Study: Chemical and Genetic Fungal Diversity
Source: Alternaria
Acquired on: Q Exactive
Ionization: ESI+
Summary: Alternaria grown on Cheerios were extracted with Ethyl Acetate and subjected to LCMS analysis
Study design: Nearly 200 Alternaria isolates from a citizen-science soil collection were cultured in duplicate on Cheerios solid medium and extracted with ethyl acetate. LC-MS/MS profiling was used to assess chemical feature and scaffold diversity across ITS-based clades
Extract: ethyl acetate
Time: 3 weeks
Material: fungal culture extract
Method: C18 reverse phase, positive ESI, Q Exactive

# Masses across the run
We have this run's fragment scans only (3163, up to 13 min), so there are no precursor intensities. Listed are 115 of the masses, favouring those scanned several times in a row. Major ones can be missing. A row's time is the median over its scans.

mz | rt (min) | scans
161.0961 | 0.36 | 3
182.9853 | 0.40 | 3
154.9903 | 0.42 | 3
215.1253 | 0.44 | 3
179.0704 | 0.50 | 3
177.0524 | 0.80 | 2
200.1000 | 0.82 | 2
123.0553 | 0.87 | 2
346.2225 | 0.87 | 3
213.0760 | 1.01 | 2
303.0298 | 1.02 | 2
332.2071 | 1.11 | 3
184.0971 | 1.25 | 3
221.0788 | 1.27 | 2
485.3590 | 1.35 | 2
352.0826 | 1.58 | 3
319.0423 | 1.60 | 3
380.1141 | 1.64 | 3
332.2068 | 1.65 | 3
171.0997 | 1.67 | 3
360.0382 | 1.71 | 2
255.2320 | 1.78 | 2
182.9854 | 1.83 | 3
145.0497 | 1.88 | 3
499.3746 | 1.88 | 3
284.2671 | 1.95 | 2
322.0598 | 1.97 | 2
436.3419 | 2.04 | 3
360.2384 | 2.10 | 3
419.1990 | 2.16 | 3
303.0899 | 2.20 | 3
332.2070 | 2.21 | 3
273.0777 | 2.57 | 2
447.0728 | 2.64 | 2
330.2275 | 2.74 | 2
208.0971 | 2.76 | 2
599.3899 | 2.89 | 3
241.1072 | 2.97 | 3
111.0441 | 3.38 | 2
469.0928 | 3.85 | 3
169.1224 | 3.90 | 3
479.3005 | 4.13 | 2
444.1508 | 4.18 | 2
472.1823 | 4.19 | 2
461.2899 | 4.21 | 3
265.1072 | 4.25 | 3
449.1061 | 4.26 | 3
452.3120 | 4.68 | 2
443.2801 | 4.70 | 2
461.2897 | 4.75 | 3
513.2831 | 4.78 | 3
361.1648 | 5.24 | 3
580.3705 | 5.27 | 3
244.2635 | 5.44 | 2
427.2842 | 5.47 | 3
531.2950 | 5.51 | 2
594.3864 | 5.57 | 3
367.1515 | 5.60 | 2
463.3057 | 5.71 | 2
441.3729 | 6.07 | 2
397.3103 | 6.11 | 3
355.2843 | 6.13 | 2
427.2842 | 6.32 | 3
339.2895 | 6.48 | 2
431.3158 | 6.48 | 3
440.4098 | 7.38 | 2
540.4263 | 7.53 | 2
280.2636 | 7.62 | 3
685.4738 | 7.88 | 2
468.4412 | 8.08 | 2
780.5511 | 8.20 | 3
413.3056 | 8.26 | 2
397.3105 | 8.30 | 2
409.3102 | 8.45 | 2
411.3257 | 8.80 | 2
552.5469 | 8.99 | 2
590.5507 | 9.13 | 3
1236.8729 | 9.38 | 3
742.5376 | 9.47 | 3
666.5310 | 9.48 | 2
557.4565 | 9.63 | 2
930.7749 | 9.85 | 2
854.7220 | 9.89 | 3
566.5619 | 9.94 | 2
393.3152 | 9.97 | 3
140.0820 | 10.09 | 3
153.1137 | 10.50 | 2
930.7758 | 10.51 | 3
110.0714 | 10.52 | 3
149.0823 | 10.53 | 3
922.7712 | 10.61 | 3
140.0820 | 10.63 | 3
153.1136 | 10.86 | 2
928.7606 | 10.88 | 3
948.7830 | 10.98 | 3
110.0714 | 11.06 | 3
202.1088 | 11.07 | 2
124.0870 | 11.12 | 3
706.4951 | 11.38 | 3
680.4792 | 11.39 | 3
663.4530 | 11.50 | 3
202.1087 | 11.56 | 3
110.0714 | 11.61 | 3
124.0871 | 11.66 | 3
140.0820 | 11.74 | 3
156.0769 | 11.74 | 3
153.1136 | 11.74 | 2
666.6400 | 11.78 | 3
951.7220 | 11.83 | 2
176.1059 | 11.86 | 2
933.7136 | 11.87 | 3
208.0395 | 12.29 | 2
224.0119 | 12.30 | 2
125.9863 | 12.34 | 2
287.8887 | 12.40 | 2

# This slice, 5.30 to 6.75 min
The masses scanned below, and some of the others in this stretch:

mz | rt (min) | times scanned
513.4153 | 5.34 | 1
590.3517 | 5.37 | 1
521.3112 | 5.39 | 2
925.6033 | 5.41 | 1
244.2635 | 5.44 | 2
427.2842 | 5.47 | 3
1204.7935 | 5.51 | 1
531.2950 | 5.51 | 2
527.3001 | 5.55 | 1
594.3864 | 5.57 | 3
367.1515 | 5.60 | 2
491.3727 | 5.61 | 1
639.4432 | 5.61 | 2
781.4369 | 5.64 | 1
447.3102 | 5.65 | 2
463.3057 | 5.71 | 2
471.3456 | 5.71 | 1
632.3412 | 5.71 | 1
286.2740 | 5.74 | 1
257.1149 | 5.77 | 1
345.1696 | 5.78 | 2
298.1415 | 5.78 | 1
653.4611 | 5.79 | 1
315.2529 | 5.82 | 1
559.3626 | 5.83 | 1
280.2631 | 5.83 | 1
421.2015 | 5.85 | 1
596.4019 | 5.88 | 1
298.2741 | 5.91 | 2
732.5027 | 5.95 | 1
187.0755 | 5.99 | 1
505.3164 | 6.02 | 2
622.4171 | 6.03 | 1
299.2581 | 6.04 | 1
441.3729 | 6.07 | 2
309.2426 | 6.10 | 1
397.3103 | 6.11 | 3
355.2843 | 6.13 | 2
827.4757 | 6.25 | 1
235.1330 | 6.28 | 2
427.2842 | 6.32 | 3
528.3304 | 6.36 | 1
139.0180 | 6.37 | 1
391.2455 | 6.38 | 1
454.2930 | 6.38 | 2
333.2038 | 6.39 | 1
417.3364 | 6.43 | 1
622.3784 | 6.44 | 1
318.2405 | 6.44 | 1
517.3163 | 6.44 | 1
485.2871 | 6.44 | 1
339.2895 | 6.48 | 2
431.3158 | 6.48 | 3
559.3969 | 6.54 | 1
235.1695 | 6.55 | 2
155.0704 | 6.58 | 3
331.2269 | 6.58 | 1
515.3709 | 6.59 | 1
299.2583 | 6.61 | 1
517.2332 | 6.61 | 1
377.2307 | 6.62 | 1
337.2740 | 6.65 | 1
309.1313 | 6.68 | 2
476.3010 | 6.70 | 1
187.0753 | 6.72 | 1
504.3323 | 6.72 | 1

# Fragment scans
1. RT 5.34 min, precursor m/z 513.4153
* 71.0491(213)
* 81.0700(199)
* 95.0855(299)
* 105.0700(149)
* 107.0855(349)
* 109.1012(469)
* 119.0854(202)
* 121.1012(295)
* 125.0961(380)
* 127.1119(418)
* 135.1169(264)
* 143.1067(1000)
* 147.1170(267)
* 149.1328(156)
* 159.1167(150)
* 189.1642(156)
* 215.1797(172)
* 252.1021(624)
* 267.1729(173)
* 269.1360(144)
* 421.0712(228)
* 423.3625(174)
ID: Low-mass fragments fit 159.1167 C12H15+, 149.1328 C11H17+, 147.1170 C11H15+, 143.1067 C8H15O2+, 135.1169 C10H15+, 127.1119 C8H15O+, 125.0961 C8H13O+, 121.1012 C9H13+, 119.0854 C9H11+, 109.1012 C8H13+, 107.0855 C8H11+, 105.0700 C8H9+, 95.0855 C7H11+, 81.0700 C6H9+, 71.0491 C4H7O+.

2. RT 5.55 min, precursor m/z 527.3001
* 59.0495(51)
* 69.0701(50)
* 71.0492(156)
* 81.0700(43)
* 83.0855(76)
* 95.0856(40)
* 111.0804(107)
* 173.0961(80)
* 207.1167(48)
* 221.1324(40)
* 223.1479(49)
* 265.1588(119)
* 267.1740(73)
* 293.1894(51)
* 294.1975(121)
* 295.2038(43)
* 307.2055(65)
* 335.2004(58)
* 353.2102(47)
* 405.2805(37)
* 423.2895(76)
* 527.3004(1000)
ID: Formula candidates: C31H43O7+ 0.87. Assuming C31H43O7+: fragments: 423.2895 C28H39O3+, 353.2102 C23H29O3+, 335.2004 C23H27O2+, 307.2055 C22H27O+, 293.1894 C21H25O+, 267.1740 C19H23O+, 265.1588 C19H21O+, 223.1479 C17H19+, 221.1324 C17H17+, 207.1167 C16H15+, 173.0961 C12H13O+, 111.0804 C7H11O+, 95.0856 C7H11+, 83.0855 C6H11+, 81.0700 C6H9+, 71.0492 C4H7O+, 69.0701 C5H9+, 59.0495 C3H7O+.

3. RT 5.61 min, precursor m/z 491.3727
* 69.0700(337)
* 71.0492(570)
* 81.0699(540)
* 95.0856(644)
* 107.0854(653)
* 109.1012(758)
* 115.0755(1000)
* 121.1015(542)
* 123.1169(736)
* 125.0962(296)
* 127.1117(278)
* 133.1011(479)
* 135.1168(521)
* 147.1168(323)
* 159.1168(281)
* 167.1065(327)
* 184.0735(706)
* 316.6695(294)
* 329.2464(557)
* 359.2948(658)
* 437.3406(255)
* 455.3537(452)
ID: Mass differences fit 3 H2O to 437.3406. Formula candidates: C30H51O5+ 0.86. Assuming C30H51O5+: assigned product ions: 455.3537 C30H47O3+, 437.3406 C30H45O2+, 359.2948 C24H39O2+, 167.1065 C10H15O2+, 159.1168 C12H15+, 147.1168 C11H15+, 135.1168 C10H15+, 133.1011 C10H13+, 127.1117 C8H15O+, 125.0962 C8H13O+, 123.1169 C9H15+, 121.1015 C9H13+, 115.0755 C6H11O2+, 109.1012 C8H13+, 107.0854 C8H11+, 95.0856 C7H11+, 81.0699 C6H9+, 71.0492 C4H7O+, 69.0700 C5H9+. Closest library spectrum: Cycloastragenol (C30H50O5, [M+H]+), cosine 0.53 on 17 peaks; too weak to name it. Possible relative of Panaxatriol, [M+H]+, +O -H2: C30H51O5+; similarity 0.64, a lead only.

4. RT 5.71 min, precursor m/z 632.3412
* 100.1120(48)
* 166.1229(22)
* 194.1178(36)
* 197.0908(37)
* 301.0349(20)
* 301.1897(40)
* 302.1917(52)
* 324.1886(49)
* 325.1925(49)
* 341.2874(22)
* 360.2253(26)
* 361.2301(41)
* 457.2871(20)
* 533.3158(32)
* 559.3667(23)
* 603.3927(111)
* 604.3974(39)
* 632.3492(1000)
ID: Low-mass fragments fit 166.1229 C10H16NO+, 100.1120 C6H14N+.

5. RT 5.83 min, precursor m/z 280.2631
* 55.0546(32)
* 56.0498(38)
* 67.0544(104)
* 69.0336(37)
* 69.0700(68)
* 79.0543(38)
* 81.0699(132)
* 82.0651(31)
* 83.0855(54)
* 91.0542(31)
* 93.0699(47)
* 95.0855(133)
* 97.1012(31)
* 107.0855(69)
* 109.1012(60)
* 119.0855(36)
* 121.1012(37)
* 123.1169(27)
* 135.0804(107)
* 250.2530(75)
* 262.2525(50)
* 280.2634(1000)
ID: A weak lead: SPB 18:2;O2, C18H35NO2, [M+H-H2O]+.
Annotated peaks: 55.0546 C4H7+ | 56.0498 C3H6N+ | 67.0544 C5H7+ | 69.0336 C4H5O+ | 69.0700 C5H9+ | 79.0543 C6H7+ | 81.0699 C6H9+ loss of C12H25NO | 82.0651 C5H8N+ loss of C13H26O | 83.0855 C6H11+ loss of C12H23NO | 91.0542 C7H7+ | 93.0699 C7H9+ loss of C11H25NO | 95.0855 C7H11+ loss of C11H23NO | 97.1012 C7H13+ loss of C11H21NO | 107.0855 C8H11+ loss of C10H23NO | 109.1012 C8H13+ loss of C10H21NO | 119.0855 C9H11+ | 121.1012 C9H13+ loss of C9H21NO | 123.1169 C9H15+ loss of C9H19NO | 135.0804 C9H11O+ | 250.2530 C17H32N+ loss of CH2O | 262.2525 C18H32N+ loss of H2O | 280.2634 precursor

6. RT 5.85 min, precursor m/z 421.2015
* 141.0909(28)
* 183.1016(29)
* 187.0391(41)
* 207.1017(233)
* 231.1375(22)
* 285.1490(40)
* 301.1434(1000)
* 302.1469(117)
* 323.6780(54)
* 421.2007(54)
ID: Ion formula probably C26H29O5+.
Annotated peaks: 187.0391 C11H7O3+ | 207.1017 C12H15O3+ | 285.1490 C18H21O3+ loss of C8H8O2 | 301.1434 C18H21O4+ loss of C8H8O | 421.2007 precursor

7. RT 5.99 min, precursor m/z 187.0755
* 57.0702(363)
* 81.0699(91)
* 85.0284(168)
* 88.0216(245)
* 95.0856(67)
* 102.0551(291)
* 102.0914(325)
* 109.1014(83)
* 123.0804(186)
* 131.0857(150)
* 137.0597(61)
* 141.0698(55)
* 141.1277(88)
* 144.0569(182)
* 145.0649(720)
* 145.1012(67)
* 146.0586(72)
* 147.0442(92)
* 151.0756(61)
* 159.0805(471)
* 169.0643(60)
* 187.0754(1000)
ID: Ion formula probably C12H11O2+.
Annotated peaks: 85.0284 C4H5O2+ loss of C8H6 | 131.0857 C10H11+ loss of C2O2 | 137.0597 C8H9O2+ loss of C4H2 | 141.0698 C11H9+ loss of CH2O2 | 144.0569 C10H8O+• | 145.0649 C10H9O+ loss of C2H2O | 147.0442 C9H7O2+ loss of C3H4 | 159.0805 C11H11O+ loss of CO | 169.0643 C12H9O+ loss of H2O | 187.0754 precursor

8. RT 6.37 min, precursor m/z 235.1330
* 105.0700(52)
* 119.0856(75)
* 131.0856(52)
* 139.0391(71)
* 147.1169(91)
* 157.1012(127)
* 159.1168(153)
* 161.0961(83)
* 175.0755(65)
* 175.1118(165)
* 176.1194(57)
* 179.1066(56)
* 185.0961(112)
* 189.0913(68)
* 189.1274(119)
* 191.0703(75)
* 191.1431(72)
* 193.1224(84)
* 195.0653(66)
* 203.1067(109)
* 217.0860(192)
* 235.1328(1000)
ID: Likely formula C14H18O3 ([M+H]+, ion C14H19O3+). Class: Pyrans.
Annotated peaks: 105.0700 C8H9+ loss of C6H10O3 | 119.0856 C9H11+ loss of C5H8O3 | 131.0856 C10H11+ loss of C4H8O3 | 139.0391 C7H7O3+ loss of C7H12 | 147.1169 C11H15+ loss of C3H4O3 | 157.1012 C12H13+ loss of C2H6O3 | 159.1168 C12H15+ loss of C2H4O3 | 161.0961 C11H13O+ loss of C3H6O2 | 175.0755 C11H11O2+ loss of C3H8O | 175.1118 C12H15O+ loss of C2H4O2 | 176.1194 C12H16O+• | 179.1066 C11H15O2+ loss of C3H4O | 185.0961 C13H13O+ | 189.0913 C12H13O2+ loss of C2H6O | 189.1274 C13H17O+ loss of CH2O2 | 191.0703 C11H11O3+ loss of C3H8 | 191.1431 C13H19O+ loss of CO2 | 193.1224 C12H17O2+ loss of C2H2O | 203.1067 C13H15O2+ loss of CH4O | 235.1328 precursor
Chance of each structure for C14H18O3 [M+H]+: Phomenin B, CC=C(C)C=C(C)c1cc(OC)c(C)c(=O)o1 28% | CC=C(C)C=C(C)c1oc(=O)cc(OC)c1C 14% | CCC=C(C)C=Cc1cc(OC)c(C)c(=O)o1 4% | something else 54%

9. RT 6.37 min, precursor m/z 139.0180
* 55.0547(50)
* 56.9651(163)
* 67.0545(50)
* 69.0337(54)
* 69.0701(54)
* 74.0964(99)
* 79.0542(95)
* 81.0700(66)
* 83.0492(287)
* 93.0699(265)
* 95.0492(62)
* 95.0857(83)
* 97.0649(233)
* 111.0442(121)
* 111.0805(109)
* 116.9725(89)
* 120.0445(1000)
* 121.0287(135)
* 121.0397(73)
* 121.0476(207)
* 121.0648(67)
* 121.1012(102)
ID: Reads as calcium adduct ion (CaC4H7N2O+). This scan alone may not settle the call.

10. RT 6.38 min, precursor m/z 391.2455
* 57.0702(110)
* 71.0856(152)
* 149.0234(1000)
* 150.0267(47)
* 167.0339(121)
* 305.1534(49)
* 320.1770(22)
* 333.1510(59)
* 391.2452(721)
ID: Likely formula C21H36O5 ([M+Na]+, ion C21H36NaO5+). This scan alone may not settle the call.
Annotated peaks: 57.0702 C4H9+ | 71.0856 C5H11+ | 149.0234 C8H5O3+ | 167.0339 C8H7O4+ | 391.2452 precursor

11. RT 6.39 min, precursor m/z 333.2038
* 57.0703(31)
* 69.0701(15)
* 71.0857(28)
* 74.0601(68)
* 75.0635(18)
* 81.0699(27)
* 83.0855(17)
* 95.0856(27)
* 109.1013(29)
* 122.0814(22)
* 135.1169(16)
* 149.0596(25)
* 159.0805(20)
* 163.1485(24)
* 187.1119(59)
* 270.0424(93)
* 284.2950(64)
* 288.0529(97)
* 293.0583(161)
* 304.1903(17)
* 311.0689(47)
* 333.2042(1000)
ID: Ion formula probably C18H30NaO4+. This scan alone may not settle the call.

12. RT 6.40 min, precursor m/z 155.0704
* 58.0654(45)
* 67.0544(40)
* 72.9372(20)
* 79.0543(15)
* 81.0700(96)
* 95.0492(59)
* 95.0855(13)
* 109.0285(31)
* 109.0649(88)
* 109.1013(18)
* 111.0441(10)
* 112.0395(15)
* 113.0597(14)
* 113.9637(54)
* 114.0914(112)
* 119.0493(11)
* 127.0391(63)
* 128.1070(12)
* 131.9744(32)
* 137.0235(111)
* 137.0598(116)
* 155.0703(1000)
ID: Likely formula C8H10O3 ([M+H]+, ion C8H11O3+).
Annotated peaks: 67.0544 C5H7+ loss of C3H4O3 | 79.0543 C6H7+ loss of C2H4O3 | 81.0700 C6H9+ loss of C2H2O3 | 95.0492 C6H7O+ loss of C2H4O2 | 109.0285 C6H5O2+ loss of C2H6O | 109.0649 C7H9O+ loss of CH2O2 | 111.0441 C6H7O2+ loss of C2H4O | 113.0597 C6H9O2+ loss of C2H2O | 119.0493 C8H7O+ loss of 2 H2O | 127.0391 C6H7O3+ loss of C2H4 | 137.0598 C8H9O2+ loss of H2O | 155.0703 precursor

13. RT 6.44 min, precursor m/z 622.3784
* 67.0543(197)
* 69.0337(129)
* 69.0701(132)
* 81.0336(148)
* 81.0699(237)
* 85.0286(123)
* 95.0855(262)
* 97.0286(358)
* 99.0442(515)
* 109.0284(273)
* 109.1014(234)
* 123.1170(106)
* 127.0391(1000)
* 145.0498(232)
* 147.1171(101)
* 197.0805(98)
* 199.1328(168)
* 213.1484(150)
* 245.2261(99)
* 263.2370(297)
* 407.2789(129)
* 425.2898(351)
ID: Likely formula C30H52O12 ([M+NH4]+, ion C30H56NO12+).
Annotated peaks: 67.0543 C5H7+ | 69.0337 C4H5O+ | 69.0701 C5H9+ | 81.0336 C5H5O+ | 81.0699 C6H9+ | 85.0286 C4H5O2+ | 95.0855 C7H11+ | 97.0286 C5H5O2+ | 99.0442 C5H7O2+ | 109.0284 C6H5O2+ | 109.1014 C8H13+ | 123.1170 C9H15+ | 127.0391 C6H7O3+ | 145.0498 C6H9O4+ | 147.1171 C11H15+ | 197.0805 C10H13O4+ | 199.1328 C11H19O3+ | 213.1484 C12H21O3+ | 245.2261 C18H29+ | 263.2370 C18H31O+ | 425.2898 C24H41O6+ loss of C6H15NO6
Chance of each structure for C30H52O12 [M+NH4]+: CCCCCC=CCC=CCCCCCCCC(=O)OCC1(OC2OC(CO)C(O)C(O)C2O)OC(CO)C(O)C1O 6% | CCCCCC=CCC=CCCCCCCCC(=O)OCC1OC(OC2(CO)OC(CO)C(O)C2O)C(O)C(O)C1O 6% | CCCCCC=CCC=CCCCCCCCC(=O)OCC1OC(CO)(OC2OC(CO)C(O)C(O)C2O)C(O)C1O 3% | CCCCCC=CCC=CCCCCCCCC(=O)OCC1OC(OC2OC(CO)C(O)C(O)C2O)C(O)C(O)C1O 3% | something else 82%

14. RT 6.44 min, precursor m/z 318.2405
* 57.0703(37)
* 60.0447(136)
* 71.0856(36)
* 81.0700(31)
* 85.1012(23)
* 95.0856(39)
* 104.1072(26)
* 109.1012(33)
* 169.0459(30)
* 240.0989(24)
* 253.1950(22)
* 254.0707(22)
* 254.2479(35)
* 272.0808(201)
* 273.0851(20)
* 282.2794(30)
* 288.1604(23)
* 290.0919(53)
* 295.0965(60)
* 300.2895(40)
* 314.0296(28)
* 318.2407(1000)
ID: The ion is C18H33NNaO2+. This ion alone may not settle the call.

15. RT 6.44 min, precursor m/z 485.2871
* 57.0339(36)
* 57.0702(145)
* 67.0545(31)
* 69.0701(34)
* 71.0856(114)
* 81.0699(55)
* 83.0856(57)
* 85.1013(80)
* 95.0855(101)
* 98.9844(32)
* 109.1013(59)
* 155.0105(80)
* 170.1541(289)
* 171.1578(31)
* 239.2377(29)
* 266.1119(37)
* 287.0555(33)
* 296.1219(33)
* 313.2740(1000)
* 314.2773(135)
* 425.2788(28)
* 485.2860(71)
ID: Likely the lipid LPG 16:0 (C22H45O9P, [M+H]+).
Annotated peaks: 57.0702 C4H9+ | 71.0856 C5H11+ | 81.0699 C6H9+ | 83.0856 C6H11+ | 85.1013 C6H13+ | 95.0855 C7H11+ | 109.1013 C8H13+ | 155.0105 C3H8O5P+ | 313.2740 C19H37O3+ loss of C3H9O6P | 485.2860 precursor

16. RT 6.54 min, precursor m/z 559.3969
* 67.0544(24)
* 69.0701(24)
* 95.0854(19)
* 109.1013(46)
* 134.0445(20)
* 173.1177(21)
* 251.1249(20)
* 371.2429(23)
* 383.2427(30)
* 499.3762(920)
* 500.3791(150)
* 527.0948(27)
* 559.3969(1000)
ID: Likely formula C32H56O6 ([M+Na]+, ion C32H56NaO6+). This scan alone may not settle the call.
Annotated peaks: 109.1013 C8H13+ | 499.3762 C30H52NaO4+ loss of C2H4O2 | 559.3969 precursor

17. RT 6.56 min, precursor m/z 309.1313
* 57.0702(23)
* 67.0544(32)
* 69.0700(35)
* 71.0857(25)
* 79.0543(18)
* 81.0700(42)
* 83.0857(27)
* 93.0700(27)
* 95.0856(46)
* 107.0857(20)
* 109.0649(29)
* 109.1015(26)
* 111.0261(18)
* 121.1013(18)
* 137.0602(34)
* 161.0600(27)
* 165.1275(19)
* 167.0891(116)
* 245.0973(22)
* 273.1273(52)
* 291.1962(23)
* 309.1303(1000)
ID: Ion formula probably C14H22NaO6+. This scan alone may not settle the call.
Annotated peaks: 57.0702 C4H9+ | 67.0544 C5H7+ | 69.0700 C5H9+ | 71.0857 C5H11+ | 79.0543 C6H7+ | 81.0700 C6H9+ | 83.0857 C6H11+ | 93.0700 C7H9+ | 95.0856 C7H11+ | 107.0857 C8H11+ | 109.0649 C7H9O+ | 109.1015 C8H13+ | 121.1013 C9H13+ loss of C5H9NaO6 | 137.0602 C8H9O2+ loss of C6H13NaO4 | 161.0600 C10H9O2+ | 165.1275 C11H17O+ loss of C3H5NaO5 | 309.1303 precursor

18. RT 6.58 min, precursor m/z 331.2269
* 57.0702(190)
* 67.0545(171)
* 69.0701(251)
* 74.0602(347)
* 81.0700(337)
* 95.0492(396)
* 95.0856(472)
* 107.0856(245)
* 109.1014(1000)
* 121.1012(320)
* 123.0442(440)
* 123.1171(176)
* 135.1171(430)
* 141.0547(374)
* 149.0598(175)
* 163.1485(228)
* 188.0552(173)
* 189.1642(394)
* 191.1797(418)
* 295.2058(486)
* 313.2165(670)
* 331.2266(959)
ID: Likely formula C21H30O3 ([M+H]+, ion C21H31O3+). Class: Prenol lipids.
Annotated peaks: 57.0702 C4H9+ | 67.0545 C5H7+ | 69.0701 C5H9+ | 81.0700 C6H9+ | 95.0492 C6H7O+ | 95.0856 C7H11+ | 107.0856 C8H11+ | 109.1014 C8H13+ | 121.1012 C9H13+ | 123.0442 C7H7O2+ | 123.1171 C9H15+ | 135.1171 C10H15+ loss of C11H16O3 | 141.0547 C7H9O3+ loss of C14H22 | 149.0598 C9H9O2+ loss of C12H22O | 163.1485 C12H19+ loss of C9H12O3 | 189.1642 C14H21+ loss of C7H10O3 | 191.1797 C14H23+ loss of C7H8O3 | 295.2058 C21H27O+ loss of 2 H2O | 313.2165 C21H29O2+ loss of H2O | 331.2266 precursor

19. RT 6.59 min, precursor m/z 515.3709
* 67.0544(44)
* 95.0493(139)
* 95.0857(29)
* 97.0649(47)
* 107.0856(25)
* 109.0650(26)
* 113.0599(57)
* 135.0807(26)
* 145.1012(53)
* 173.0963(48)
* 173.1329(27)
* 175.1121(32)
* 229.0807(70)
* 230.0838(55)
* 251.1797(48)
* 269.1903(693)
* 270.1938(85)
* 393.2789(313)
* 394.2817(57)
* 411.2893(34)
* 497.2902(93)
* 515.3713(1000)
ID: Likely formula C30H52O5 ([M+Na]+, ion C30H52NaO5+).
Annotated peaks: 67.0544 C5H7+ | 95.0493 C6H7O+ | 95.0857 C7H11+ | 97.0649 C6H9O+ | 113.0599 C6H9O2+ | 145.1012 C11H13+ | 173.0963 C12H13O+ | 175.1121 C12H15O+ | 251.1797 C19H23+ | 269.1903 C19H25O+ | 515.3713 precursor
Chance of each structure for C30H52O5 [M+Na]+: CC(C)=CCCC(C)=CCCC(C)(O)C1CCC(C2(C)CCC(C3(C)CCC(C(C)(C)O)O3)O2)O1 21% | something else 79%

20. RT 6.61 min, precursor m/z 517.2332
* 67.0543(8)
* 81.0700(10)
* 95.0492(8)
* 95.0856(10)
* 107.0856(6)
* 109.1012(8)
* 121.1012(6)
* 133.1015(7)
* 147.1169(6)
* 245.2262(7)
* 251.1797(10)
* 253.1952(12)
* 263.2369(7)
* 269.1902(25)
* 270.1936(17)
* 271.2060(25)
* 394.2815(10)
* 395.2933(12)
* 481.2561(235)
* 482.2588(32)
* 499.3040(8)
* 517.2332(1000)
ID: Likely formula C27H39ClO6 ([M+Na]+, ion C27H39ClNaO6+).
Annotated peaks: 81.0700 C6H9+ | 95.0856 C7H11+ | 251.1797 C19H23+ | 253.1952 C19H25+ | 269.1902 C19H25O+ | 271.2060 C19H27O+ | 481.2561 C27H38NaO6+ loss of HCl | 517.2332 precursor

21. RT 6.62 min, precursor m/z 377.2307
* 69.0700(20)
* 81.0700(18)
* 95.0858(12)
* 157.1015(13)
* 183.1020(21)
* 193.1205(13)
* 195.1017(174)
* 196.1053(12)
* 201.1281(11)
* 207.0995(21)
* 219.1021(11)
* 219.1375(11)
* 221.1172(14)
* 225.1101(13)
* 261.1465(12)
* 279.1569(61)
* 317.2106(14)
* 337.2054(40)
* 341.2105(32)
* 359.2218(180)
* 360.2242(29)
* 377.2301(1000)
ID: Ion formula probably C20H34NaO5+.
Annotated peaks: 69.0700 C5H9+ | 81.0700 C6H9+ | 95.0858 C7H11+ | 157.1015 C12H13+ | 183.1020 C10H15O3+ loss of C10H19NaO2 | 193.1205 C10H18NaO2+ loss of C10H16O3 | 195.1017 C11H15O3+ loss of C9H19NaO2 | 201.1281 C14H17O+ | 207.0995 C10H16NaO3+ loss of C10H18O2 | 219.1375 C14H19O2+ | 221.1172 C13H17O3+ | 225.1101 C10H18NaO4+ loss of C10H16O | 261.1465 C14H22NaO3+ loss of C6H12O2 | 279.1569 C14H24NaO4+ loss of C6H10O | 317.2106 C20H29O3+ | 377.2301 precursor

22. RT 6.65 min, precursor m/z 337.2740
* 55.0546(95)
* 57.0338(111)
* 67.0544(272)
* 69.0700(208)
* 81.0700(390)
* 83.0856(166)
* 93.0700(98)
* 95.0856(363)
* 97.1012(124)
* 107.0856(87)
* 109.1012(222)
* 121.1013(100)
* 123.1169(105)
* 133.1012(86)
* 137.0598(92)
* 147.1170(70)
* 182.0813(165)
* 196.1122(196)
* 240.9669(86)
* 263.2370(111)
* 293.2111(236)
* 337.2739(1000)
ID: A weak lead: MG 18:2, C21H38O4, [M+H-H2O]+.
Annotated peaks: 55.0546 C4H7+ | 57.0338 C3H5O+ | 67.0544 C5H7+ | 69.0700 C5H9+ | 81.0700 C6H9+ | 83.0856 C6H11+ | 93.0700 C7H9+ | 95.0856 C7H11+ | 97.1012 C7H13+ | 107.0856 C8H11+ | 109.1012 C8H13+ | 121.1013 C9H13+ | 123.1169 C9H15+ | 133.1012 C10H13+ | 137.0598 C8H9O2+ | 147.1170 C11H15+ loss of C10H22O3 | 263.2370 C18H31O+ loss of C3H6O2 | 293.2111 C18H29O3+ loss of C3H8 | 337.2739 precursor

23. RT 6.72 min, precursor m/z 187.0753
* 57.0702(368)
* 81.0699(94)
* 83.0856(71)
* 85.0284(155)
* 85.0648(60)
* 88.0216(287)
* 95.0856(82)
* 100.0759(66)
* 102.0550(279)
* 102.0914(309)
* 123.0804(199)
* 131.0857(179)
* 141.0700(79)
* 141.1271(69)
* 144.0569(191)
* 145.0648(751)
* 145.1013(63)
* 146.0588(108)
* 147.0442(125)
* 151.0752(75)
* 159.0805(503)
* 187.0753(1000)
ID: Ion formula probably C12H11O2+.
Annotated peaks: 85.0284 C4H5O2+ loss of C8H6 | 131.0857 C10H11+ loss of C2O2 | 141.0700 C11H9+ loss of CH2O2 | 144.0569 C10H8O+• | 145.0648 C10H9O+ loss of C2H2O | 147.0442 C9H7O2+ loss of C3H4 | 159.0805 C11H11O+ loss of CO | 187.0753 precursor

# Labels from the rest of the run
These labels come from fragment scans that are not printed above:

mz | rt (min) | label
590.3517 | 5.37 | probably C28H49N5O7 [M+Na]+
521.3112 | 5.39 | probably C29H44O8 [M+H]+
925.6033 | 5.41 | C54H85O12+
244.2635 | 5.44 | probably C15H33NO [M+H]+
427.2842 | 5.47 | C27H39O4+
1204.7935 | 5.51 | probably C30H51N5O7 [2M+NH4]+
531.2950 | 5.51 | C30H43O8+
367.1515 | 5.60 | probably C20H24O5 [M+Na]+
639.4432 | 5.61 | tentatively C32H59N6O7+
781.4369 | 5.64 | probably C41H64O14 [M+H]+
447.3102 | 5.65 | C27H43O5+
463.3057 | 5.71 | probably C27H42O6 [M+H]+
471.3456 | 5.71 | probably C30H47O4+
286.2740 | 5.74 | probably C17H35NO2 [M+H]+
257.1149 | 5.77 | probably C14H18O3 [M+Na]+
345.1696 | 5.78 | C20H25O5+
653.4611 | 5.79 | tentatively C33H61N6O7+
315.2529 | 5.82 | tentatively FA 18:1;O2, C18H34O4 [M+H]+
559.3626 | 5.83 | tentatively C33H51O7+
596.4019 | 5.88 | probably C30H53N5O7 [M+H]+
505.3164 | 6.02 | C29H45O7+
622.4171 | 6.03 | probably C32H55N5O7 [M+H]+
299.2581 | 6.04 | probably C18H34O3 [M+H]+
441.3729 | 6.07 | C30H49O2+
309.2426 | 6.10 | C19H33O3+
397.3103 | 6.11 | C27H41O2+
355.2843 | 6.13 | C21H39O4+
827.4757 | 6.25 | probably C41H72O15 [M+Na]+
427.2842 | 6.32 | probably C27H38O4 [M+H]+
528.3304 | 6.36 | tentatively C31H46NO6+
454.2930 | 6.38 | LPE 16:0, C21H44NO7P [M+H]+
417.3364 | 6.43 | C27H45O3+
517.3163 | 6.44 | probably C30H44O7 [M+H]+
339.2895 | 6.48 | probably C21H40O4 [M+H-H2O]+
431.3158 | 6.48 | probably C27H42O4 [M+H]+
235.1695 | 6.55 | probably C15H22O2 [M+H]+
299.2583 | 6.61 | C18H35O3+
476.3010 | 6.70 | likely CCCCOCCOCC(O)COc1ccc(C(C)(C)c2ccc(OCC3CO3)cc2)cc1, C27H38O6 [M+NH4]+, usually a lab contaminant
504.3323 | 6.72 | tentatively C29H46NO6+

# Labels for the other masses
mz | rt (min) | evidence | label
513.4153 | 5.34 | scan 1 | unlabelled
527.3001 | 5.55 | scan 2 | unlabelled
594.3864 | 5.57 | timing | probably [M+H]+ of the molecule that gives 1204.7935 (C30H51N5O7)
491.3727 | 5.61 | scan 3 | unlabelled
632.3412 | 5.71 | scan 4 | unlabelled
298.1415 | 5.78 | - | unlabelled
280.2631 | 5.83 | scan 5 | tentatively SPB 18:2;O2, C18H35NO2 [M+H-H2O]+
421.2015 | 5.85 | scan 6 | tentatively C26H29O5+
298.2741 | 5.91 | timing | probably [M+H]+ of the molecule that gives 280.2631 (tentatively SPB 18:2;O2)
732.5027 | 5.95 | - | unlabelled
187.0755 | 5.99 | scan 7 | tentatively C12H11O2+
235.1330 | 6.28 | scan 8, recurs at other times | probably C14H18O3 [M+H]+ (perhaps background, or a peak's tail)
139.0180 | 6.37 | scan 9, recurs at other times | probably a calcium adduct ion (perhaps background, or a peak's tail)
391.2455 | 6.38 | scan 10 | probably C21H36O5 [M+Na]+
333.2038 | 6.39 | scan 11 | tentatively C18H30NaO4+
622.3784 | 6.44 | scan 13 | probably C30H52O12 [M+NH4]+
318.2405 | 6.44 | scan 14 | probably C18H33NNaO2+
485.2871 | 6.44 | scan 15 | likely LPG 16:0, C22H45O9P [M+H]+
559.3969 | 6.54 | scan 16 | probably C32H56O6 [M+Na]+
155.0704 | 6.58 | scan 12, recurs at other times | probably C8H10O3 [M+H]+ (perhaps background, or a peak's tail)
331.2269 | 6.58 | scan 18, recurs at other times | probably C21H30O3 [M+H]+ (perhaps background, or a peak's tail)
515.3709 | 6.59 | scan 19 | probably C30H52O5 [M+Na]+
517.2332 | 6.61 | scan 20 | probably C27H39ClO6 [M+Na]+
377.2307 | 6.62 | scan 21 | tentatively C20H34NaO5+
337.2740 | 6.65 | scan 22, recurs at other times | tentatively MG 18:2, C21H38O4 [M+H-H2O]+ (perhaps background, or a peak's tail)
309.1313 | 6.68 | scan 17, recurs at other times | tentatively C14H22NaO6+ (perhaps background, or a peak's tail)
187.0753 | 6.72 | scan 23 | tentatively C12H11O2+

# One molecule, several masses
- At 5.51 min, 2 masses probably come from one molecule, C30H51N5O7: 1204.7935 [2M+NH4]+ and 594.3864 [M+H]+.
- At 5.83 min, 2 masses probably come from one molecule, tentatively SPB 18:2;O2 (C18H35NO2): 280.2631 [M+H-H2O]+ and 298.2741 [M+H]+.